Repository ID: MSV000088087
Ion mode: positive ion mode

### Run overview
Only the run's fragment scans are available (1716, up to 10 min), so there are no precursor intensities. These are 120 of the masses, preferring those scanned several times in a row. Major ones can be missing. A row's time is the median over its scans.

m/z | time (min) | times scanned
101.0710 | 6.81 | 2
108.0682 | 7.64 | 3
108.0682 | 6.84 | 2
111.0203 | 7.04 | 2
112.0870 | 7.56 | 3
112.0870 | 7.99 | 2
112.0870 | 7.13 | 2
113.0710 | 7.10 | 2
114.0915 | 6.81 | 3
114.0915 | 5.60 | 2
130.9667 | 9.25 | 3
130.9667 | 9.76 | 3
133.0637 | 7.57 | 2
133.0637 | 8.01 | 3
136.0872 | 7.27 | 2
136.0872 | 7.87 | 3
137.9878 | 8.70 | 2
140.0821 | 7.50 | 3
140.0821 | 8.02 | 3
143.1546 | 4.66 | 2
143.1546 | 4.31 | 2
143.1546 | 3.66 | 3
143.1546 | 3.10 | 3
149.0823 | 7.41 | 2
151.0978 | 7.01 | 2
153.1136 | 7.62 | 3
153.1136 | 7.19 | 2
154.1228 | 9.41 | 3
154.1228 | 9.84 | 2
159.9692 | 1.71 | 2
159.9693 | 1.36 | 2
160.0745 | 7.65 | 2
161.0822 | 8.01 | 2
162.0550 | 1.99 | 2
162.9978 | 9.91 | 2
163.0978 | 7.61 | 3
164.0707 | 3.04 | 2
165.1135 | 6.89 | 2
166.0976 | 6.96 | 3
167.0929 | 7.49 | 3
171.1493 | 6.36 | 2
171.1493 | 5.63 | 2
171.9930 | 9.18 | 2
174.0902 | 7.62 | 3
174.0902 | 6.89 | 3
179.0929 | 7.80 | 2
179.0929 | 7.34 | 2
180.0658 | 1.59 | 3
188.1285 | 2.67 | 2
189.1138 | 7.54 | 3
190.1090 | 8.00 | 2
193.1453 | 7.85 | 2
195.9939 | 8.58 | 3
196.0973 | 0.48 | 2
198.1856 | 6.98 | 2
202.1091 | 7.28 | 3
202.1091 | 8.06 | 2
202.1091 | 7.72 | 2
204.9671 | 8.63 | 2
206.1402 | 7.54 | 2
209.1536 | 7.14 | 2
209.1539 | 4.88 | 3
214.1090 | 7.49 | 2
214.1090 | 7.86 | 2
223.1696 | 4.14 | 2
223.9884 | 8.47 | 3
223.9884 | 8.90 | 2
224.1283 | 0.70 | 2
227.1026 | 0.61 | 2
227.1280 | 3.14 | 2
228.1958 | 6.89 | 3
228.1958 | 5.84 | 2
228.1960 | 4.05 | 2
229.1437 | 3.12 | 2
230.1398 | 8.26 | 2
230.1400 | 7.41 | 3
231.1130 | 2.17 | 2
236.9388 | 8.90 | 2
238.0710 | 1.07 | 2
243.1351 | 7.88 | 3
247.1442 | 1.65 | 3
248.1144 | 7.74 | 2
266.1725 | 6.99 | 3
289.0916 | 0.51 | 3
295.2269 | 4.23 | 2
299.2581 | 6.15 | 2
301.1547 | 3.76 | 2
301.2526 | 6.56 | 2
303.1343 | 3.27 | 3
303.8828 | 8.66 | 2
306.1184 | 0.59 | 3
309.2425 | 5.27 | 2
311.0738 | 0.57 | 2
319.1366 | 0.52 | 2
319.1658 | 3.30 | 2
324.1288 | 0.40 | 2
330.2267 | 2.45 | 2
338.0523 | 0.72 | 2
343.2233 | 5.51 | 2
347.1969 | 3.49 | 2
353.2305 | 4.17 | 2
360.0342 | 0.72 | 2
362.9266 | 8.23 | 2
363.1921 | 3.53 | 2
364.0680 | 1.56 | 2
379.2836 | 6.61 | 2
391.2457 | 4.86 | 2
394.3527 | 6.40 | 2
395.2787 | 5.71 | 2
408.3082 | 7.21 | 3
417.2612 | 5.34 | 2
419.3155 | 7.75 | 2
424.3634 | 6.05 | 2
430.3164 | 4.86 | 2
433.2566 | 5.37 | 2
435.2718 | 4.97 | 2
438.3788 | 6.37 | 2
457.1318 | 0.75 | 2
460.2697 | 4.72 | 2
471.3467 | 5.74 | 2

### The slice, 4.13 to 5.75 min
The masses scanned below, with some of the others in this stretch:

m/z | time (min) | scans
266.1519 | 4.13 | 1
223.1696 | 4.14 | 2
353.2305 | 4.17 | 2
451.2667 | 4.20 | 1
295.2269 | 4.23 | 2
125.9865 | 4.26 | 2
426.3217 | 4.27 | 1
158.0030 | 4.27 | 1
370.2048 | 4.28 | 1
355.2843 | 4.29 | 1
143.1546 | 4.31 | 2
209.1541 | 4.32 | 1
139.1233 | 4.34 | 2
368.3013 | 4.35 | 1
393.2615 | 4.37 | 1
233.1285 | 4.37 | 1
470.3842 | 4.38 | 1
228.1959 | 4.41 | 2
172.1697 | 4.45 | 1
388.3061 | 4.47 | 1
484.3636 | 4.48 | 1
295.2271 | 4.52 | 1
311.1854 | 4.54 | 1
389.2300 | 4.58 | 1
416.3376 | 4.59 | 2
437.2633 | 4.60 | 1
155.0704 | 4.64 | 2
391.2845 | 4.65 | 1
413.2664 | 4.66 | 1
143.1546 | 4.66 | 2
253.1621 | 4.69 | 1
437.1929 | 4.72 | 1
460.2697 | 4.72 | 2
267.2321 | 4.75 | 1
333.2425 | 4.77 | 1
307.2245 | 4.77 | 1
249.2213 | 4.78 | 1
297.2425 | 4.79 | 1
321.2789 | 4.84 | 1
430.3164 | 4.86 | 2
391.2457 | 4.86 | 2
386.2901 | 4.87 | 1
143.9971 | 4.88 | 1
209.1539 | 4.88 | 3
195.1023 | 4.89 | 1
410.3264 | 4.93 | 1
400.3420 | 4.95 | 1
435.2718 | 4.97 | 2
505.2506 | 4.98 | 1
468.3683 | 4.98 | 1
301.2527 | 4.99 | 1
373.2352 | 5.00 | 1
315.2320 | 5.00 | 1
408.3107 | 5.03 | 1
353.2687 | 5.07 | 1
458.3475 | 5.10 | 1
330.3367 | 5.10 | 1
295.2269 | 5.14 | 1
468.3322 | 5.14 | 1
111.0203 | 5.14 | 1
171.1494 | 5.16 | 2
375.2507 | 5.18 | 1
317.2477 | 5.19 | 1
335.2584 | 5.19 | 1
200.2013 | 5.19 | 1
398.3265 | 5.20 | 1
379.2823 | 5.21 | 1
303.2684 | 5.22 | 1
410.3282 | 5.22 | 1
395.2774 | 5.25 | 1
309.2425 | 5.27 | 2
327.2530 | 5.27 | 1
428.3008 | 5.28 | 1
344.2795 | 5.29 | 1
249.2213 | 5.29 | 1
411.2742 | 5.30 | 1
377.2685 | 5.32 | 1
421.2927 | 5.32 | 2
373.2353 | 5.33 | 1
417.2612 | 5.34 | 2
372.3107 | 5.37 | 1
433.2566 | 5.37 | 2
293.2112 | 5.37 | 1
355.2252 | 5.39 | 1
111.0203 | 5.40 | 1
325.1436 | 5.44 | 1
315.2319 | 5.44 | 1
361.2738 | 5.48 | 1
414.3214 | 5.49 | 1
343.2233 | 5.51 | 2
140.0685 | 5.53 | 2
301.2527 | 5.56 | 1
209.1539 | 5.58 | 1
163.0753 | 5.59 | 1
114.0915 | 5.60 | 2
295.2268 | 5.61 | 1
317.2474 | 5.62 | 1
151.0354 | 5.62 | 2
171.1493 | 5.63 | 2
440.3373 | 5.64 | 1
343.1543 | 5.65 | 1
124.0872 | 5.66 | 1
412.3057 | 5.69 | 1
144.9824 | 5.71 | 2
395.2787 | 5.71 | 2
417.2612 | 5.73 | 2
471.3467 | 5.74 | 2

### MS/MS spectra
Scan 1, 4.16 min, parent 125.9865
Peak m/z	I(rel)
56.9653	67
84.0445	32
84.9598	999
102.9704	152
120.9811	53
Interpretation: Reads as calcium adduct ion (CaC3H4NO2+). (p = 0.65)

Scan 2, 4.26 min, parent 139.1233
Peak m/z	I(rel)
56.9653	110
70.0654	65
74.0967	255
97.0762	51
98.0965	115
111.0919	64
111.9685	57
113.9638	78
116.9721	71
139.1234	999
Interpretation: Tentative composition C8H15N2+. The call may need more than this one scan. (p = 0.73).
Peak assignments: 70.0654 = C4H8N+ (C4H7N lost); 74.0967 = C4H12N+ (C4H3N lost); 97.0762 = C5H9N2+ (C3H6 lost); 98.0965 = C6H12N+ (C2H3N lost); 111.0919 = C6H11N2+ (C2H4 lost); 139.1234 = C8H15N2+ (precursor)

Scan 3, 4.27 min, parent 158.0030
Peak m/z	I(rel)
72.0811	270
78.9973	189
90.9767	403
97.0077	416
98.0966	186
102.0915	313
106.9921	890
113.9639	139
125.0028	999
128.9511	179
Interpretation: Unassigned.

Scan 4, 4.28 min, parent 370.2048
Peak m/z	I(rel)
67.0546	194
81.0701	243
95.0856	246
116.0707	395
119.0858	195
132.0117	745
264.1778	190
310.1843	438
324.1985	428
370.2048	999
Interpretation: C19H32NO4S+; most likely C19H31NO4S as [M+H]+. No structure assigned. (p = 0.85). Likely class: Carboxylic acids and derivatives.
Peak assignments: 67.0546 = C5H7+; 81.0701 = C6H9+; 95.0856 = C7H11+; 116.0707 = C5H10NO2+; 119.0858 = C9H11+; 132.0117 = C4H6NO2S+; 264.1778 = C16H26NS+; 310.1843 = C17H28NO2S+ (C2H4O2 lost); 324.1985 = C18H30NO2S+ (CH2O2 lost); 370.2048 = C19H32NO4S+ (precursor)

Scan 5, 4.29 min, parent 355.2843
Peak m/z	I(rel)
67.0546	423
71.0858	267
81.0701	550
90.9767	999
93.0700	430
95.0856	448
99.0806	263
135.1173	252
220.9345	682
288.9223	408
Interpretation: C21H39O4+; most likely C21H38O4 as [M+H]+. No structure assigned. (p = 0.85).
Peak assignments: 67.0546 = C5H7+; 71.0858 = C5H11+; 81.0701 = C6H9+; 93.0700 = C7H9+; 95.0856 = C7H11+; 99.0806 = C6H11O+; 135.1173 = C10H15+
Candidates for C21H38O4 [M+H]+, with the chance of each: 40% Rioprostil, CCCCC(C)(O)CC=CC1C(O)CC(=O)C1CCCCCCCO; 4% CCCCCC(=O)CCC1C(C)CC(O)C1CCCCCCC(=O)O; 56% none of these

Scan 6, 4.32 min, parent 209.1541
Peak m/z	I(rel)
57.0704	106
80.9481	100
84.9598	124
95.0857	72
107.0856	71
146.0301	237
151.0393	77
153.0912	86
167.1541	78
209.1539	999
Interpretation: Precursor loses C4H8 to 153.0912. Fragments with one fitting formula: 107.0856 C8H11+, 95.0857 C7H11+, 57.0704 C4H9+.

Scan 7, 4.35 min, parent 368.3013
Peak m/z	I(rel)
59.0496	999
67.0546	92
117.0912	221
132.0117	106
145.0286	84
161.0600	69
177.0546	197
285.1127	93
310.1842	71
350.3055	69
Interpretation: C18H42NO6+; most likely C18H38O6 as [M+NH4]+. No structure assigned. (p = 0.84). Likely class: Organooxygen compounds. A better scan would help confirm this.
Peak assignments: 59.0496 = C3H7O+; 67.0546 = C5H7+; 117.0912 = C6H13O2+
Candidates for C18H38O6 [M+NH4]+, with the chance of each: 16% CCCOC(C)COC(C)COC(C)COC(C)COC(C)CO; 11% CC(O)COC(C)COC(C)COC(C)COC(C)COC(C)C (in silico); 5% CC(C)OC(C)COC(C)COC(C)COC(C)COC(C)CO; 4% CCCOCC(C)OCC(C)OCC(C)OCC(C)OCC(C)O; 64% none of these

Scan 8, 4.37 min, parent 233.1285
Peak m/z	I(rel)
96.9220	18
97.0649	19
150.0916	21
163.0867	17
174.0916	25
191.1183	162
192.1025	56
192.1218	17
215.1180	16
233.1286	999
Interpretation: Ion formula C13H17N2O2+; adduct and structure open. (p = 1.00).
Peak assignments: 97.0649 = C6H9O+; 150.0916 = C9H12NO+ (C4H5NO lost); 163.0867 = C9H11N2O+ (C4H6O lost); 174.0916 = C11H12NO+ (C2H5NO lost); 191.1183 = C11H15N2O+ (C2H2O lost); 192.1025 = C11H14NO2+ (C2H3N lost); 215.1180 = C13H15N2O+ (H2O lost); 233.1286 = C13H17N2O2+ (precursor)

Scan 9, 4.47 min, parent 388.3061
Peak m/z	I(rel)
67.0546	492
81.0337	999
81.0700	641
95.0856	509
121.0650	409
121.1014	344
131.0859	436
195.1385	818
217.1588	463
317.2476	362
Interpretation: C21H42NO5+; most likely C21H38O5 as [M+NH4]+. No structure assigned. (p = 0.96). Likely class: Fatty Acyls.
Peak assignments: 67.0546 = C5H7+; 81.0337 = C5H5O+; 81.0700 = C6H9+; 95.0856 = C7H11+; 121.0650 = C8H9O+; 121.1014 = C9H13+; 131.0859 = C10H11+; 195.1385 = C12H19O2+; 317.2476 = C21H33O2+

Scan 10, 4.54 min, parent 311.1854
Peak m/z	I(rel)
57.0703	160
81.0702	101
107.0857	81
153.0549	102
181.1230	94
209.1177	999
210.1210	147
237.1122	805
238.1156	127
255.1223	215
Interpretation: Ion formula C17H27O5+; adduct and structure open. (p = 0.99).
Peak assignments: 57.0703 = C4H9+; 81.0702 = C6H9+; 107.0857 = C8H11+; 153.0549 = C8H9O3+; 181.1230 = C11H17O2+; 209.1177 = C12H17O3+; 237.1122 = C13H17O4+ (C4H10O lost); 255.1223 = C13H19O5+ (C4H8 lost)

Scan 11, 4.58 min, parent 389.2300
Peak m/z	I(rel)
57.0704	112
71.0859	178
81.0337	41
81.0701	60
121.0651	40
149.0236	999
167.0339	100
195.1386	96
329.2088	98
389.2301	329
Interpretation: C21H34NaO5+; most likely C21H34O5 as [M+Na]+. No structure assigned. (p = 0.97).
Peak assignments: 57.0704 = C4H9+; 71.0859 = C5H11+; 81.0337 = C5H5O+; 81.0701 = C6H9+; 149.0236 = C8H5O3+; 167.0339 = C8H7O4+; 195.1386 = C12H19O2+; 329.2088 = C19H30NaO3+ (C2H4O2 lost); 389.2301 = C21H34NaO5+ (precursor)

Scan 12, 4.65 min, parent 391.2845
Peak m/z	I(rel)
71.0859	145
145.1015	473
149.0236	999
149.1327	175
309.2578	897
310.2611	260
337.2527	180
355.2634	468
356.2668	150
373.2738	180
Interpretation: Ion formula C24H39O4+; adduct and structure open. (p = 1.00). Likely class: Steroids and steroid derivatives.
Peak assignments: 71.0859 = C5H11+; 145.1015 = C11H13+; 149.0236 = C8H5O3+; 149.1327 = C11H17+; 309.2578 = C23H33+; 337.2527 = C24H33O+ (3 H2O lost); 355.2634 = C24H35O2+ (2 H2O lost); 373.2738 = C24H37O3+ (H2O lost)

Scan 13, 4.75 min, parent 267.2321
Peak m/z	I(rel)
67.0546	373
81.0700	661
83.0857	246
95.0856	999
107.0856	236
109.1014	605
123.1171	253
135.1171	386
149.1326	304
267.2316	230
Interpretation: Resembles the [M+H]+ spectrum of FA 20:2 (m/z 309.2788); the precursor differs by -C3H6. (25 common, 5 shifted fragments) Formula C17H30O2, [M+H]+. Likely change: C3H6 fewer (shorter chain). The formula is firmer than the structure.
Peak assignments: 67.0546 = C5H7+; 81.0700 = C6H9+; 83.0857 = C6H11+; 95.0856 = C7H11+; 107.0856 = C8H11+; 109.1014 = C8H13+; 123.1171 = C9H15+; 135.1171 = C10H15+; 149.1326 = C11H17+; 267.2316 = C17H31O2+ (precursor)

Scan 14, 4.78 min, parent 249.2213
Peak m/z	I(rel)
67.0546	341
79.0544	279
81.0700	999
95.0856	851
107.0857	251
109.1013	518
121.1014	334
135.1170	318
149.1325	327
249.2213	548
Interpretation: Comes out with scan 13, and the two masses fit one molecule, C17H30O2, as [M+H]+ there and [M+H-H2O]+ here. The ion is then C17H29O+.
Peak assignments: 67.0546 = C5H7+; 79.0544 = C6H7+; 81.0700 = C6H9+; 95.0856 = C7H11+; 107.0857 = C8H11+; 109.1013 = C8H13+; 121.1014 = C9H13+; 135.1170 = C10H15+; 149.1325 = C11H17+; 249.2213 = C17H29O+ (precursor)

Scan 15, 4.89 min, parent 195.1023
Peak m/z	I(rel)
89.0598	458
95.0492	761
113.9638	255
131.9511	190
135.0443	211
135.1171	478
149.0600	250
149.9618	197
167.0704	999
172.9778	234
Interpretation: C11H15O3+; most likely C11H14O3 as [M+H]+. No structure assigned. (p = 0.95).
Peak assignments: 95.0492 = C6H7O+; 135.0443 = C8H7O2+ (C3H8O lost); 149.0600 = C9H9O2+ (C2H6O lost); 167.0704 = C9H11O3+ (C2H4 lost)
Candidates for C11H14O3 [M+H]+, with the chance of each: 46% Ethyl 4-ethoxybenzoate, CCOC(=O)c1ccc(OCC)cc1; 54% none of these

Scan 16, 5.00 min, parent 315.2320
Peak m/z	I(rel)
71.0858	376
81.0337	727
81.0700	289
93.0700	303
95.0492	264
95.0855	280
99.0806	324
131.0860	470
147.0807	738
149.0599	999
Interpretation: Ion formula C21H31O2+; adduct and structure open. (p = 0.99).
Peak assignments: 71.0858 = C5H11+; 81.0337 = C5H5O+; 81.0700 = C6H9+; 93.0700 = C7H9+; 95.0492 = C6H7O+; 95.0855 = C7H11+; 99.0806 = C6H11O+; 131.0860 = C10H11+; 147.0807 = C10H11O+; 149.0599 = C9H9O2+

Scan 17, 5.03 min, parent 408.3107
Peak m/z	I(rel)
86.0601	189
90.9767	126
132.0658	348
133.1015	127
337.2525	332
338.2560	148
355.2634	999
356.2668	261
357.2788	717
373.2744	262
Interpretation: Ion formula C24H42NO4+; adduct and structure open. (p = 1.00). Likely class: Steroids and steroid derivatives.
Peak assignments: 133.1015 = C10H13+; 337.2525 = C24H33O+; 355.2634 = C24H35O2+ (2 H2O + NH3 lost); 373.2744 = C24H37O3+ (H2O + NH3 lost)

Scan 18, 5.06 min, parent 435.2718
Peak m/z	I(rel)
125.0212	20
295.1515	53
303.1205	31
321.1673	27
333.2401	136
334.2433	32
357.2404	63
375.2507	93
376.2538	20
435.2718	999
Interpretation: C23H40NaO6+; most likely C23H40O6 as [M+Na]+. No structure assigned. (p = 0.92).
Peak assignments: 125.0212 = C4H6NaO3+; 295.1515 = C14H24NaO5+; 321.1673 = C16H26NaO5+; 333.2401 = C19H34NaO3+; 357.2404 = C21H34NaO3+ (C2H6O3 lost); 375.2507 = C21H36NaO4+ (C2H4O2 lost); 435.2718 = C23H40NaO6+ (precursor)

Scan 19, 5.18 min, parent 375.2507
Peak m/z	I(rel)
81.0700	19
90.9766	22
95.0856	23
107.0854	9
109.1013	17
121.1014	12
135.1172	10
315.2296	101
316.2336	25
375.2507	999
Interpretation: C21H36NaO4+; most likely C21H36O4 as [M+Na]+. No structure assigned. (p = 0.98).
Peak assignments: 81.0700 = C6H9+; 95.0856 = C7H11+; 107.0854 = C8H11+; 109.1013 = C8H13+; 121.1014 = C9H13+; 135.1172 = C10H15+; 315.2296 = C19H32NaO2+ (C2H4O2 lost); 375.2507 = C21H36NaO4+ (precursor)

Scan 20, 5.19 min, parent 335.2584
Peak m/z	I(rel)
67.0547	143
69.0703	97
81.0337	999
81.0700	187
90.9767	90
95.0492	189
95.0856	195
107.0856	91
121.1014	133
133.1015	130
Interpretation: Ion formula C21H35O3+; adduct and structure open. (p = 0.99).
Peak assignments: 67.0547 = C5H7+; 69.0703 = C5H9+; 81.0337 = C5H5O+; 81.0700 = C6H9+; 95.0492 = C6H7O+; 95.0856 = C7H11+; 107.0856 = C8H11+; 121.1014 = C9H13+; 133.1015 = C10H13+

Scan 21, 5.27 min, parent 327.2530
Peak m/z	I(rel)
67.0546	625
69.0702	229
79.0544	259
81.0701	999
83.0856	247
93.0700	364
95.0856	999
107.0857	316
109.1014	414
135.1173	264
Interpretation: C19H35O4+; most likely C19H34O4 as [M+H]+. No structure assigned. (p = 0.80).
Peak assignments: 67.0546 = C5H7+; 69.0702 = C5H9+; 79.0544 = C6H7+; 81.0701 = C6H9+; 83.0856 = C6H11+; 93.0700 = C7H9+; 95.0856 = C7H11+; 107.0857 = C8H11+; 109.1014 = C8H13+; 135.1173 = C10H15+

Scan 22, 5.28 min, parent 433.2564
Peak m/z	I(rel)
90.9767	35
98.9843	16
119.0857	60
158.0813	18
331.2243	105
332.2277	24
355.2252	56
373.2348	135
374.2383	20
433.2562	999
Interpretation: C23H38NaO6+; most likely C23H38O6 as [M+Na]+. No structure assigned. (p = 0.92).
Peak assignments: 119.0857 = C9H11+; 331.2243 = C19H32NaO3+; 355.2252 = C21H32NaO3+ (C2H6O3 lost); 373.2348 = C21H34NaO4+ (C2H4O2 lost); 433.2562 = C23H38NaO6+ (precursor)

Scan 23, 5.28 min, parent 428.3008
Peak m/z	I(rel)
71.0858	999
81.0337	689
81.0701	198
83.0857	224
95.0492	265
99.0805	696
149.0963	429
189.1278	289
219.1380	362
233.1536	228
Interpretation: Ion formula C23H42NO6+; adduct and structure open. (p = 0.99).
Peak assignments: 71.0858 = C5H11+; 81.0337 = C5H5O+; 81.0701 = C6H9+; 83.0857 = C6H11+; 95.0492 = C6H7O+; 99.0805 = C6H11O+; 149.0963 = C10H13O+; 189.1278 = C13H17O+; 219.1380 = C14H19O2+; 233.1536 = C15H21O2+

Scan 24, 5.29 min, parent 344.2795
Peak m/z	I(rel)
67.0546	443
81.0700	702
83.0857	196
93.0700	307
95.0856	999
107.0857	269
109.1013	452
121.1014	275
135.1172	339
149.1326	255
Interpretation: Elutes with scan 21, and the two masses fit one molecule, C19H34O4, as [M+H]+ there and [M+NH4]+ here. So this ion is probably C19H38NO4+.
Peak assignments: 67.0546 = C5H7+; 81.0700 = C6H9+; 83.0857 = C6H11+; 93.0700 = C7H9+; 95.0856 = C7H11+; 107.0857 = C8H11+; 109.1013 = C8H13+; 121.1014 = C9H13+; 135.1172 = C10H15+; 149.1326 = C11H17+

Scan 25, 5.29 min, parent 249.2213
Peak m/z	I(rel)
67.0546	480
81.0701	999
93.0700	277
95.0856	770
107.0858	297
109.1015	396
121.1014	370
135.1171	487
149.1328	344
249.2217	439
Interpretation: Ion formula C17H29O+; adduct and structure open. (p = 1.00).
Peak assignments: 67.0546 = C5H7+; 81.0701 = C6H9+; 93.0700 = C7H9+; 95.0856 = C7H11+; 107.0858 = C8H11+; 109.1015 = C8H13+; 121.1014 = C9H13+; 135.1171 = C10H15+; 149.1328 = C11H17+; 249.2217 = C17H29O+ (precursor)

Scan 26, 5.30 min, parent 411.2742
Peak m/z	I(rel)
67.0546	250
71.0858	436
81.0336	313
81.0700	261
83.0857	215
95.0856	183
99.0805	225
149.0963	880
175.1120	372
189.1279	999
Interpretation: Elutes with scan 22, and the two masses fit one molecule, C23H38O6, as [M+Na]+ there and [M+H]+ here. So this ion is probably C23H39O6+.
Peak assignments: 67.0546 = C5H7+; 71.0858 = C5H11+; 81.0336 = C5H5O+; 81.0700 = C6H9+; 83.0857 = C6H11+; 95.0856 = C7H11+; 99.0805 = C6H11O+; 149.0963 = C10H13O+; 175.1120 = C12H15O+; 189.1279 = C13H17O+

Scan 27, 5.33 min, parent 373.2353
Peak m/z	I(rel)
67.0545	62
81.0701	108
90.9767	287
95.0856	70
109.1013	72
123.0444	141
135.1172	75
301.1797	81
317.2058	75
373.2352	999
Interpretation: Tentative composition C21H34NaO4+. (p = 0.58).
Peak assignments: 67.0545 = C5H7+; 81.0701 = C6H9+; 95.0856 = C7H11+; 109.1013 = C8H13+; 123.0444 = C7H7O2+; 135.1172 = C10H15+; 373.2352 = C21H34NaO4+ (precursor)

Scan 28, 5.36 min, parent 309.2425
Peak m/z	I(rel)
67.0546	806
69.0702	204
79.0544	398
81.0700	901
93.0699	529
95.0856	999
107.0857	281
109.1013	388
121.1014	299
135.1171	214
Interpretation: Appears at about the same time as scan 21, and together they fit one molecule, C19H34O4, as [M+H]+ there and [M+H-H2O]+ here. So this ion is probably C19H33O3+.
Peak assignments: 67.0546 = C5H7+; 69.0702 = C5H9+; 79.0544 = C6H7+; 81.0700 = C6H9+; 93.0699 = C7H9+; 95.0856 = C7H11+; 107.0857 = C8H11+; 109.1013 = C8H13+; 121.1014 = C9H13+; 135.1171 = C10H15+

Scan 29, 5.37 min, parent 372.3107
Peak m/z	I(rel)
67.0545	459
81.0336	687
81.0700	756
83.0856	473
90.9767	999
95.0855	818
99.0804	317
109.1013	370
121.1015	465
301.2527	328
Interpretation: C21H42NO4+; most likely C21H38O4 as [M+NH4]+. No structure assigned. (p = 0.94).
Peak assignments: 67.0545 = C5H7+; 81.0336 = C5H5O+; 81.0700 = C6H9+; 83.0856 = C6H11+; 95.0855 = C7H11+; 99.0804 = C6H11O+; 109.1013 = C8H13+; 121.1015 = C9H13+; 301.2527 = C21H33O+

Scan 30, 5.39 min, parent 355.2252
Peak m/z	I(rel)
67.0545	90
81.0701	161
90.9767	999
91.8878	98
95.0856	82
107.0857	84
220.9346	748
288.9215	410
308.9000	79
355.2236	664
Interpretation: Fragments with one fitting formula: 107.0857 C8H11+, 95.0856 C7H11+, 81.0701 C6H9+, 67.0545 C5H7+.

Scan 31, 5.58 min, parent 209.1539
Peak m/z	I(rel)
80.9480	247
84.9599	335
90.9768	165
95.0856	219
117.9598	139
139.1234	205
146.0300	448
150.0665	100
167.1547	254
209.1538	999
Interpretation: Fragments with one fitting formula: 167.1547 C10H19N2+, 139.1234 C8H15N2+, 95.0856 C7H11+.

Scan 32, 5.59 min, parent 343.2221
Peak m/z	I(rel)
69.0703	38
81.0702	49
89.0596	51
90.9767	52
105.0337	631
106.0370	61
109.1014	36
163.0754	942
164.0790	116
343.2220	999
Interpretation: Fragments with one fitting formula: 89.0596 C4H9O2+, 81.0702 C6H9+. Candidate ion formulas, none certain: C17H31N2O5+, score 0.24.

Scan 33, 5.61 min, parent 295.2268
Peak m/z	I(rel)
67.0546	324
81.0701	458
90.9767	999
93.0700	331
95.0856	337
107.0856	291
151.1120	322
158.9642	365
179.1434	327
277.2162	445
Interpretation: C18H31O3+; most likely C18H30O3 as [M+H]+. No structure assigned. (p = 0.83).
Peak assignments: 67.0546 = C5H7+; 81.0701 = C6H9+; 93.0700 = C7H9+; 95.0856 = C7H11+; 107.0856 = C8H11+; 151.1120 = C10H15O+; 179.1434 = C12H19O+; 277.2162 = C18H29O2+ (H2O lost)

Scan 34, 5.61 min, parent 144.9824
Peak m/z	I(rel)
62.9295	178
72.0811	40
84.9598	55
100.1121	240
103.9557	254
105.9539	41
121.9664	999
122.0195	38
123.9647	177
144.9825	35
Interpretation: Reads as inorganic or metal-containing ion. (p = 0.80)

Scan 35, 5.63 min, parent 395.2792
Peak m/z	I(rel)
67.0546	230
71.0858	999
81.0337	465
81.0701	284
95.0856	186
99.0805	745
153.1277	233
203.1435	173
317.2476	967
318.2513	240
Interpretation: Tentative composition C23H39O5+. Another ion of the same compound would help confirm this. (p = 0.68).
Peak assignments: 67.0546 = C5H7+; 71.0858 = C5H11+; 81.0337 = C5H5O+; 81.0701 = C6H9+; 95.0856 = C7H11+; 99.0805 = C6H11O+; 153.1277 = C10H17O+; 203.1435 = C14H19O+; 317.2476 = C21H33O2+ (C2H6O3 lost)

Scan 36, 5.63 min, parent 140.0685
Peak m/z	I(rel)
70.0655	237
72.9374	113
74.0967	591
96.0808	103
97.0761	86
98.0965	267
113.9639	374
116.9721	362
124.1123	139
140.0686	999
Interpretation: Fragments with one fitting formula: 70.0655 C4H8N+. Possible markers: 70.0655 (proline immonium).

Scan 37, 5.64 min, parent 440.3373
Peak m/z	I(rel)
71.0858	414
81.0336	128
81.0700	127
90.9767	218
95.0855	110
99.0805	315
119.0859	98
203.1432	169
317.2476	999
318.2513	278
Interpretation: Fragments with one fitting formula: 119.0859 C9H11+, 99.0805 C6H11O+, 95.0855 C7H11+, 81.0700 C6H9+, 81.0336 C5H5O+, 71.0858 C5H11+.

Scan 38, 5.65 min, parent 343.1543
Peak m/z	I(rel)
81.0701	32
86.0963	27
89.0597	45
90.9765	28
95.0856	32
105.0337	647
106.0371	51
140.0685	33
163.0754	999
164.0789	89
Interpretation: Tentatively Di(propylene glycol) dibenzoate, CC(COCC(C)OC(=O)c1ccccc1)OC(=O)c1ccccc1 (C20H22O5, [M+H]+). (p = 0.60). Likely class: Benzene and substituted derivatives.
Peak assignments: 105.0337 = C7H5O+; 163.0754 = C10H11O2+
Candidates for C20H22O5 [M+H]+, with the chance of each: 60% Di(propylene glycol) dibenzoate, CC(COCC(C)OC(=O)c1ccccc1)OC(=O)c1ccccc1; 11% 2-(2-benzoyloxypropoxy)propyl benzoate, CC(COC(=O)c1ccccc1)OCC(C)OC(=O)c1ccccc1; 10% 3-(3-benzoyloxypropoxy)propyl benzoate, O=C(OCCCOCCCOC(=O)c1ccccc1)c1ccccc1; 9% 2-(1-benzoyloxypropan-2-yloxy)propyl benzoate, CC(COC(=O)c1ccccc1)OC(C)COC(=O)c1ccccc1; 10% none of these

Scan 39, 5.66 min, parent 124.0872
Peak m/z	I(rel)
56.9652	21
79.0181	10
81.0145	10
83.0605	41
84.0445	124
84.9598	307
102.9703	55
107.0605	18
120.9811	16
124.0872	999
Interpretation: Tentative composition C6H10N3+. The call may need more than this one scan.

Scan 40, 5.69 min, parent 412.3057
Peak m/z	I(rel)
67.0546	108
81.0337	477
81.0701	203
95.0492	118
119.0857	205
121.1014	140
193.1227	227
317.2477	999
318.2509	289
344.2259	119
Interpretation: C23H42NO5+; most likely C23H38O5 as [M+NH4]+. No structure assigned. (p = 0.77).
Peak assignments: 67.0546 = C5H7+; 81.0337 = C5H5O+; 81.0701 = C6H9+; 95.0492 = C6H7O+; 119.0857 = C9H11+; 121.1014 = C9H13+; 193.1227 = C12H17O2+; 317.2477 = C21H33O2+

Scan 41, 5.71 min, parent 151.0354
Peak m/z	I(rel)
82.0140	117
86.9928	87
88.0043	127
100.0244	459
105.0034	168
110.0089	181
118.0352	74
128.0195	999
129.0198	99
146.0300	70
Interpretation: Reads as magnesium adduct ion (MgC5H7N2O2+). (p = 0.79)

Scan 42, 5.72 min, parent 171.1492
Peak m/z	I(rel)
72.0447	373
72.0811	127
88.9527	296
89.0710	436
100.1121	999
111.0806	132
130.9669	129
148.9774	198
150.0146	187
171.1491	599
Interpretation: C9H19N2O+; most likely C9H18N2O as [M+H]+. No structure assigned. (p = 0.82).
Peak assignments: 72.0447 = C3H6NO+ (C6H13N lost); 72.0811 = C4H10N+ (C5H9NO lost); 89.0710 = C3H9N2O+ (C6H10 lost); 100.1121 = C6H14N+ (C3H5NO lost); 111.0806 = C7H11O+ (C2H8N2 lost); 171.1491 = C9H19N2O+ (precursor)

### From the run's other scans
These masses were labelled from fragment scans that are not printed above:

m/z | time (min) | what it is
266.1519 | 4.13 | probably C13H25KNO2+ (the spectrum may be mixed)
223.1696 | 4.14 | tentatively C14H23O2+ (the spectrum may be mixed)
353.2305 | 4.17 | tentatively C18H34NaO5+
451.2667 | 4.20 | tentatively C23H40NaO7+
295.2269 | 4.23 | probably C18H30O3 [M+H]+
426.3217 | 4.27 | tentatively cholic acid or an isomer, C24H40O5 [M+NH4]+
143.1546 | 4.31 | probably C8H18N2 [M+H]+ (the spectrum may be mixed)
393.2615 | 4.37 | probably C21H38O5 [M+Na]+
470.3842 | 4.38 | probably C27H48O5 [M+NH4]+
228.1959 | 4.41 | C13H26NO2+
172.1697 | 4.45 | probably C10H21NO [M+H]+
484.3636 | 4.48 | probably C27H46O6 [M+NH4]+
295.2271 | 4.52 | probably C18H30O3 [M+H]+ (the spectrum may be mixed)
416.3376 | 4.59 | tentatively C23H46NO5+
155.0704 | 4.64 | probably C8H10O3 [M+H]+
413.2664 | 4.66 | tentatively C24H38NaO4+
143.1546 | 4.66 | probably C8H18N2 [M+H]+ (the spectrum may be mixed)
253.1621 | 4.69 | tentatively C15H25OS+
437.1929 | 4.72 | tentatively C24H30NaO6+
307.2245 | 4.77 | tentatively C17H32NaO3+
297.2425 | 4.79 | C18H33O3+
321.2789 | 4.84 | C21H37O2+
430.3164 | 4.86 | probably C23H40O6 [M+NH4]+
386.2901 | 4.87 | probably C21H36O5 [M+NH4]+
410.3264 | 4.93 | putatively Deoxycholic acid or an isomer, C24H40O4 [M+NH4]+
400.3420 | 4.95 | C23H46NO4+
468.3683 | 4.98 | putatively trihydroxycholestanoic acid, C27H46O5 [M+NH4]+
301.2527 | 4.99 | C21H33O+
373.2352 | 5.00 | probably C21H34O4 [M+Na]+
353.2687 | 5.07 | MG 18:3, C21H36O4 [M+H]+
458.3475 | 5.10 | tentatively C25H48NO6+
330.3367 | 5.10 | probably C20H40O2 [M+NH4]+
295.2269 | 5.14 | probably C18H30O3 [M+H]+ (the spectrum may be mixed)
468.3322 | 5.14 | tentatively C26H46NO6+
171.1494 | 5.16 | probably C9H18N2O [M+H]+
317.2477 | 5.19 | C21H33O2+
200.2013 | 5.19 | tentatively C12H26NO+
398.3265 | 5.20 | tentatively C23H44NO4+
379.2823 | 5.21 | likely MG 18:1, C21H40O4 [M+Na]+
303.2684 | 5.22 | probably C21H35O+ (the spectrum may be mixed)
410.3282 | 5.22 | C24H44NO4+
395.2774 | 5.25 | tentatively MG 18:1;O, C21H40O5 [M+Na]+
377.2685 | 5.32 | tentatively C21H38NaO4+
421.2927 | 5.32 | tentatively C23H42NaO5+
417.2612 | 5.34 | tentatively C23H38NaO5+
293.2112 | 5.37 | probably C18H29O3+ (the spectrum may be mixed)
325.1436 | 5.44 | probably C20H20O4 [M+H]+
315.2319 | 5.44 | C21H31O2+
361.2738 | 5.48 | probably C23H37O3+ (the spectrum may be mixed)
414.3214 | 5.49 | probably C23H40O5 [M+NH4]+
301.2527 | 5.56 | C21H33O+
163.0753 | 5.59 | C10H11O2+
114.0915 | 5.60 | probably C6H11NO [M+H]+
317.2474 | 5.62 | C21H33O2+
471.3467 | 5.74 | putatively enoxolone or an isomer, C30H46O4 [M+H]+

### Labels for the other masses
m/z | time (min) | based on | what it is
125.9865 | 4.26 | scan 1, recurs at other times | probably a calcium adduct ion (perhaps background, or a peak's tail)
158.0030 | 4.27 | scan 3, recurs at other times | not assigned (perhaps background, or a peak's tail)
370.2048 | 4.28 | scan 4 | probably C19H31NO4S [M+H]+
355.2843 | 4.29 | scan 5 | probably C21H38O4 [M+H]+
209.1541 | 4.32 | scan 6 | not assigned
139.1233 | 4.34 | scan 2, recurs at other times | tentatively C8H15N2+ (perhaps background, or a peak's tail)
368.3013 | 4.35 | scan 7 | probably C18H38O6 [M+NH4]+
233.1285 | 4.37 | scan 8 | C13H17N2O2+
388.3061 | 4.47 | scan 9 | probably C21H38O5 [M+NH4]+
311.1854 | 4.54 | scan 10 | C17H27O5+
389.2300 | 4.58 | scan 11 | probably C21H34O5 [M+Na]+
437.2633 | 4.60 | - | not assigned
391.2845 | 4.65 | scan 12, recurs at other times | C24H39O4+ (perhaps background, or a peak's tail)
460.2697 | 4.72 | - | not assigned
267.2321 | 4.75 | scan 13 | probably C17H30O2 [M+H]+
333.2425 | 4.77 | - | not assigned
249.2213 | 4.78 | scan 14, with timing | probably [M+H-H2O]+ of the molecule that gives 267.2321 (C17H30O2)
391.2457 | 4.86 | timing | probably [M+Na]+ of the molecule that gives 386.2901 (C21H36O5)
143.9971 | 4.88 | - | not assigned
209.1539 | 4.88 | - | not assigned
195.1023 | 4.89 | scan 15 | probably C11H14O3 [M+H]+
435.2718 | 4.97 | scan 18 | probably C23H40O6 [M+Na]+
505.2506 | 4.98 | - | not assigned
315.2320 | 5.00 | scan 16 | C21H31O2+
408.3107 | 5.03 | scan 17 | C24H42NO4+
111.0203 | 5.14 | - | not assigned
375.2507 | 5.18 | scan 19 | probably C21H36O4 [M+Na]+
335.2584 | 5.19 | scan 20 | C21H35O3+
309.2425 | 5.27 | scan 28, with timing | probably [M+H-H2O]+ of the molecule that gives 327.2530 (C19H34O4)
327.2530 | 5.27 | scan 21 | probably C19H34O4 [M+H]+
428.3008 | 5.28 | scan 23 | C23H42NO6+
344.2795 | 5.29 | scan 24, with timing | probably [M+NH4]+ of the molecule that gives 327.2530 (C19H34O4)
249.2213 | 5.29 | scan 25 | C17H29O+
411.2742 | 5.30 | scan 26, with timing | probably [M+H]+ of the molecule that gives 433.2566 (C23H38O6)
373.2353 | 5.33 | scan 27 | tentatively C21H34NaO4+
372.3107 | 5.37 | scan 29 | probably C21H38O4 [M+NH4]+
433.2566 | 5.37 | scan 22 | probably C23H38O6 [M+Na]+
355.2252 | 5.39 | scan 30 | not assigned
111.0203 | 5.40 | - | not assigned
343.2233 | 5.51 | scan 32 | not assigned
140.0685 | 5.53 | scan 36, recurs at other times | not assigned (perhaps background, or a peak's tail)
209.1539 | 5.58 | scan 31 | not assigned
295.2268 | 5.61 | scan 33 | probably C18H30O3 [M+H]+
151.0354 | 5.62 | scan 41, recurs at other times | probably a magnesium adduct ion (perhaps background, or a peak's tail)
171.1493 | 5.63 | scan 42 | probably C9H18N2O [M+H]+
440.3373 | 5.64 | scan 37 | not assigned
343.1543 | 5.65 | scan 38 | tentatively Di(propylene glycol) dibenzoate, C20H22O5 [M+H]+, usually a lab contaminant
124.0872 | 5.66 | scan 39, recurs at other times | tentatively C6H10N3+ (perhaps background, or a peak's tail)
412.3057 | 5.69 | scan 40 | probably C23H38O5 [M+NH4]+
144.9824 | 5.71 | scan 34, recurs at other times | probably an inorganic or metal-containing ion (perhaps background, or a peak's tail)
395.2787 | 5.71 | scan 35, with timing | probably [M+H]+ of the molecule that gives 412.3057 (C23H38O5)
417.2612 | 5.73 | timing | probably [M+Na]+ of the molecule that gives 412.3057 (C23H38O5)

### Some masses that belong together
- At 4.75 min, 2 masses probably come from one molecule, C17H30O2: 267.2321 [M+H]+ and 249.2213 [M+H-H2O]+.
- At 4.87 min, 2 masses probably come from one molecule, C21H36O5: 386.2901 [M+NH4]+ and 391.2457 [M+Na]+.
- At 5.27 min, 3 masses probably come from one molecule, C19H34O4: 327.2530 [M+H]+, 344.2795 [M+NH4]+ and 309.2425 [M+H-H2O]+.
- At 5.37 min, 2 masses probably come from one molecule, C23H38O6: 433.2566 [M+Na]+ and 411.2742 [M+H]+.
- At 5.69 min, 3 masses probably come from one molecule, C23H38O5: 412.3057 [M+NH4]+, 395.2787 [M+H]+ and 417.2612 [M+Na]+.